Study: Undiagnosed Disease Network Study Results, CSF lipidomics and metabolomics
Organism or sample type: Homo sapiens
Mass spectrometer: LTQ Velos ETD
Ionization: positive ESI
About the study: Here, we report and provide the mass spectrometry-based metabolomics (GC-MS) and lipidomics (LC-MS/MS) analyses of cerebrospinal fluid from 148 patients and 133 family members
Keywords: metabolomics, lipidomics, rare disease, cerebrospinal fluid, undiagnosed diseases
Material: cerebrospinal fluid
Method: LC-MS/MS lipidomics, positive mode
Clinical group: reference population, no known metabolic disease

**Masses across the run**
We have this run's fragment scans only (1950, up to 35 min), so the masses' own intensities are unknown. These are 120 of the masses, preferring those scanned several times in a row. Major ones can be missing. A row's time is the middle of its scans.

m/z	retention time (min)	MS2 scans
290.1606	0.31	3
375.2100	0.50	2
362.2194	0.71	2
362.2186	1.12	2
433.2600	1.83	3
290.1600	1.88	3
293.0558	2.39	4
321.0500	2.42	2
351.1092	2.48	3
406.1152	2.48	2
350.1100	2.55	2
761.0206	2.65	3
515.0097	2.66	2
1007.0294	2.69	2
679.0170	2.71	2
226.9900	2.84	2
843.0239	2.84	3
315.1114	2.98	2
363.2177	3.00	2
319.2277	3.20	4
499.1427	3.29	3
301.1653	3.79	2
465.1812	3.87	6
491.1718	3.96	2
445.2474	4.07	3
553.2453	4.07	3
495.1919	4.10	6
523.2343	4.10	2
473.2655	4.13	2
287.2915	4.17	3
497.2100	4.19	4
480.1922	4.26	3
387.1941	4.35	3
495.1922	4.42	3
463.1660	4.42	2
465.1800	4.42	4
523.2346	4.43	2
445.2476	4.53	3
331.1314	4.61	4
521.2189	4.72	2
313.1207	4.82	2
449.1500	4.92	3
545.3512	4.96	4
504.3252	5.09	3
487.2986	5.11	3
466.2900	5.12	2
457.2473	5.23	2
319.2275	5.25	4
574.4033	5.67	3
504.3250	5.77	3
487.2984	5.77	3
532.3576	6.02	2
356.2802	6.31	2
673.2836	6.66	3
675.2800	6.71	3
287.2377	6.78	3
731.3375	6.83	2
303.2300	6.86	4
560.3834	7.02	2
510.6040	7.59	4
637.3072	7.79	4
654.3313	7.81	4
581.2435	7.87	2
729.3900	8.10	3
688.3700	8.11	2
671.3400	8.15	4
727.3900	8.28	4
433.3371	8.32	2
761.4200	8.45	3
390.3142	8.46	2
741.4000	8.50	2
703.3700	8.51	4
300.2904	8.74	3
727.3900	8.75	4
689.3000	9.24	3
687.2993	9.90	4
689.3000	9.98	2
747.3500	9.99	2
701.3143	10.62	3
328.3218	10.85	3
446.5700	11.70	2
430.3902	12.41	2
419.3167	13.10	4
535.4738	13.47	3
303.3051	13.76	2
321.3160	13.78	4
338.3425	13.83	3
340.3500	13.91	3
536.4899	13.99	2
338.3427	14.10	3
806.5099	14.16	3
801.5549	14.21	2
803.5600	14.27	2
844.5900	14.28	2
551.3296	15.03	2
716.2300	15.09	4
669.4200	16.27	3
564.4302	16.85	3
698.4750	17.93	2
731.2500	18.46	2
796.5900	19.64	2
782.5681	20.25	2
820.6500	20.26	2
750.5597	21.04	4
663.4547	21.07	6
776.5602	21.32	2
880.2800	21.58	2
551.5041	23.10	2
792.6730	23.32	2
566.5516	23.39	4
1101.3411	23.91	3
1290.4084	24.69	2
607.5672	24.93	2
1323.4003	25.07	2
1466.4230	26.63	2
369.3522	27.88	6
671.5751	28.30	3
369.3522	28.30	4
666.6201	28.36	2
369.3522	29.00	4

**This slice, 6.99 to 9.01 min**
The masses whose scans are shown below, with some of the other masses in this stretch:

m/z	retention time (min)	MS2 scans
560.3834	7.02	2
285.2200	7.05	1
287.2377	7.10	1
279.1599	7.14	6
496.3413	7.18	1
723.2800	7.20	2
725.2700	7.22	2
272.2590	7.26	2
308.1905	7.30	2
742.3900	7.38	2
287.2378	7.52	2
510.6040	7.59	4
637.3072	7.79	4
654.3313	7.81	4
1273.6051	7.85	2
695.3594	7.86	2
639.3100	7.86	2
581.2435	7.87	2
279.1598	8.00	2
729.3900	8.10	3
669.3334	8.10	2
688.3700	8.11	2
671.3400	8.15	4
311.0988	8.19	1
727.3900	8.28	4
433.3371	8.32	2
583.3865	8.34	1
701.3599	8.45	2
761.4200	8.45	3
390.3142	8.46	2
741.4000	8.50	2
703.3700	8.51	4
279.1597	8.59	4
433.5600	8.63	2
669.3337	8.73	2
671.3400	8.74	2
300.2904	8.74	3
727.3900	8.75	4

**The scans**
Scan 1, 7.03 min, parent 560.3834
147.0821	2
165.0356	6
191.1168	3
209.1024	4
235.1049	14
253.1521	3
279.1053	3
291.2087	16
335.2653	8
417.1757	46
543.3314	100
Best ion formula, uncertain: C29H54NO9+. This scan alone may not settle the call. Much of the strong signal is not assigned to this ion.

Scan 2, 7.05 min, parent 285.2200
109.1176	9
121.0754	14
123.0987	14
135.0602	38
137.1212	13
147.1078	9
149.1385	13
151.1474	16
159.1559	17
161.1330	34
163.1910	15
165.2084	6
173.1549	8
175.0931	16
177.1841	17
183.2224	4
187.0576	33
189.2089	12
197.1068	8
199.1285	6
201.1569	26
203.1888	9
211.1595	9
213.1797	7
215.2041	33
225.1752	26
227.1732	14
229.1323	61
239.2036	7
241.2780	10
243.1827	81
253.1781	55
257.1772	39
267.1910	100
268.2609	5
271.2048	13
Fragments with one fitting formula: 173.1549 C10H21O2+, 161.1330 C12H17+.

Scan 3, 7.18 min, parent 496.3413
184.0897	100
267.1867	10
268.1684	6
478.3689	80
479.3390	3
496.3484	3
Ion formula C24H51NO7P+; adduct and structure open. Estimated probability 0.96.

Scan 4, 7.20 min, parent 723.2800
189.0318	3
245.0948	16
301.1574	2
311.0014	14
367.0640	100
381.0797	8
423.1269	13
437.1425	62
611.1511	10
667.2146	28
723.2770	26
Losses from the precursor: C4H8 to 667.2146. Tentative formulas, best first: C42H43O11+, score 0.34; C40H44NaO11+, score 0.17.

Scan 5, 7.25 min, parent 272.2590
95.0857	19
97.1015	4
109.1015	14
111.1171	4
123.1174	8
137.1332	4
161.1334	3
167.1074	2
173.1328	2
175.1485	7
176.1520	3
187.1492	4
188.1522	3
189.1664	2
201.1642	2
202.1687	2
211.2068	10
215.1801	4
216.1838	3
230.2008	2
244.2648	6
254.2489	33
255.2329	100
C16H34NO2+; most likely C16H33NO2 as [M+H]+. No structure assigned. Estimated probability 0.97. Class: Organonitrogen compounds.
Assigned peaks: m/z 255.2329 C16H31O2+ (NH3 lost) | m/z 254.2489 C16H32NO+ (H2O lost) | m/z 244.2648 C15H34NO+ (CO lost) | m/z 211.2068 C14H27O+ (C2H7NO lost) | m/z 137.1332 C10H17+ | m/z 123.1174 C9H15+ | m/z 109.1015 C8H13+ | m/z 97.1015 C7H13+ | m/z 95.0857 C7H11+
Structure candidates for C16H33NO2 [M+H]+, most likely first: 17% Myristoyl Ethanolamide, CCCCCCCCCCCCCC(=O)NCCO | 83% not listed

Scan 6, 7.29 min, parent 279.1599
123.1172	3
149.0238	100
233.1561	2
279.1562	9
C16H23O4+; most likely C16H22O4 as [M+H]+. No structure assigned. Estimated probability 0.99. Class: Benzene and substituted derivatives.
Assigned peaks: m/z 149.0238 C8H5O3+

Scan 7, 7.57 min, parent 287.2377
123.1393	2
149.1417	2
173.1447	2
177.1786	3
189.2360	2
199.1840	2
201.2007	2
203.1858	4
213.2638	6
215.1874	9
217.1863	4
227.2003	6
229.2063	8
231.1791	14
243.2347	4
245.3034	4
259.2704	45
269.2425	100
Ion formula C20H31O+; adduct and structure open. This scan alone may not settle the call. Much of the strong signal is not assigned to this ion.

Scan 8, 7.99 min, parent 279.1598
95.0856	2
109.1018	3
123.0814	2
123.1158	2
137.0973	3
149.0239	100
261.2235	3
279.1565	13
Formula C16H22O4, ion [M+H]+. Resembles Dibutyl phthalate (C(C)CCOC(=O)c1ccccc1C(=O)OCCCC) but not peak for peak; possibly an isomer. Compound class: Benzenoids > Benzene and substituted derivatives.
Assigned peaks: m/z 279.1565 C16H23O4+ (precursor) | m/z 149.0239 C8H5O3+ | m/z 137.0973 C9H13O+ | m/z 123.1158 C9H15+ | m/z 123.0814 C8H11O+ | m/z 109.1018 C8H13+ | m/z 95.0856 C7H11+

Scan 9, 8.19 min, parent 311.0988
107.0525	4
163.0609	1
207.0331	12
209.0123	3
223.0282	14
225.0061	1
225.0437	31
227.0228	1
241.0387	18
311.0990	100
Likely siloxane background ion. Estimated probability 0.95.

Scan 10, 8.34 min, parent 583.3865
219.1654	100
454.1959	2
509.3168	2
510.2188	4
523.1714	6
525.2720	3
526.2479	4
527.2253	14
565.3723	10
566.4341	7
Best ion formula, uncertain: C33H51N4O5+. This ion alone may not settle the call. Much of the strong signal is not assigned to this ion.

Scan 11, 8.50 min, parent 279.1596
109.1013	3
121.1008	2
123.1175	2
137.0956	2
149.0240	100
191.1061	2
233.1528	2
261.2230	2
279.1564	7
[M+H]+ of C16H22O4. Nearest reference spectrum Dibutyl phthalate, CCCCOC(=O)c1ccccc1C(=O)OCCCC; the fit is partial, so an isomer is as likely. Belongs to Benzene and substituted derivatives.
Assigned peaks: m/z 279.1564 C16H23O4+ (precursor) | m/z 149.0240 C8H5O3+ | m/z 137.0956 C9H13O+ | m/z 123.1175 C9H15+ | m/z 121.1008 C9H13+ | m/z 109.1013 C8H13+

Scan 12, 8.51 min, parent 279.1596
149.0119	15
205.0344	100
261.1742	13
Ion formula C16H23O4+; adduct and structure open. This scan alone may not settle the call. Much of the strong signal is not assigned to this ion.

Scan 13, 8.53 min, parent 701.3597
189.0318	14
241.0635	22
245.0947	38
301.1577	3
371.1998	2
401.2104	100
Best ion formula, uncertain: C35H59O10P2+. Estimated probability 0.75.
Assigned peaks: m/z 401.2104 C20H34O6P+ | m/z 189.0318 C7H10O4P+

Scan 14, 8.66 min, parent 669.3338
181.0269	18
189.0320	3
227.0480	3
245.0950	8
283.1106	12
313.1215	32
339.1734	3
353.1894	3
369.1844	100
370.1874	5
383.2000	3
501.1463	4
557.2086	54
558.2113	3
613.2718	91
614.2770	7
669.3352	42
Losses from the precursor: C4H8 to 613.2718. Tentative formulas, best first: C41H46N2NaO5+, score 0.11.

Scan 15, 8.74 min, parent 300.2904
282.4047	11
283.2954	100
Ion formula C18H38NO2+; adduct and structure open. Much of the strong signal is not assigned to this ion.

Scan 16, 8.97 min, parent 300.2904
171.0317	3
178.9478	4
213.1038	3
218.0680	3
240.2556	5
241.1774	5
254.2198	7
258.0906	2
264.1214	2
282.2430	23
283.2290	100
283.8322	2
Ion formula C18H38NO2+; adduct and structure open.

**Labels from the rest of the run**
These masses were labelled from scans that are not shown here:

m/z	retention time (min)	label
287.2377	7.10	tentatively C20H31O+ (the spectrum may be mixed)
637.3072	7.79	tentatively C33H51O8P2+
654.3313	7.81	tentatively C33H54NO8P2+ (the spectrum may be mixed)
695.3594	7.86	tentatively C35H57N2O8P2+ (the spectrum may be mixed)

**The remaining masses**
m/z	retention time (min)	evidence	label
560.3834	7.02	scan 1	tentatively C29H54NO9+ (the spectrum may be mixed)
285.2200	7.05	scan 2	unlabelled
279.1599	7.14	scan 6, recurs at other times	probably C16H22O4 [M+H]+ (perhaps background, or a peak's tail)
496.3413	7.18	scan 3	C24H51NO7P+
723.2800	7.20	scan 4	unlabelled
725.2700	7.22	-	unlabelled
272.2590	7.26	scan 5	probably C16H33NO2 [M+H]+
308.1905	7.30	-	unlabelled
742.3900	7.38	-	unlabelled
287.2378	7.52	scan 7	probably C20H31O+ (the spectrum may be mixed)
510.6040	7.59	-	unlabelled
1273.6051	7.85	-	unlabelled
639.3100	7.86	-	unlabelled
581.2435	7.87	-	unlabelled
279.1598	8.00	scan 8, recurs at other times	tentatively Dibutyl phthalate or an isomer, C16H22O4 [M+H]+, usually a lab contaminant (perhaps background, or a peak's tail)
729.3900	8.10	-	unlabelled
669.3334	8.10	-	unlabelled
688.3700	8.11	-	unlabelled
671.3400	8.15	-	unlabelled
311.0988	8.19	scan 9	probably a siloxane background ion
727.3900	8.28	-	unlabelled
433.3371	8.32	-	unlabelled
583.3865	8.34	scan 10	tentatively C33H51N4O5+ (the spectrum may be mixed)
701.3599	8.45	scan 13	tentatively C35H59O10P2+
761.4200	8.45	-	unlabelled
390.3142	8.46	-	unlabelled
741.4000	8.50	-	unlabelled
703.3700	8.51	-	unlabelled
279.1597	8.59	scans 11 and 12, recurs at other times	tentatively Dibutyl phthalate or an isomer, C16H22O4 [M+H]+, usually a lab contaminant (perhaps background, or a peak's tail)
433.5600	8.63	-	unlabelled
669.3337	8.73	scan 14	unlabelled
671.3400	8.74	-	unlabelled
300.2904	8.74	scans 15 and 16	probably C18H38NO2+ (the spectrum may be mixed)
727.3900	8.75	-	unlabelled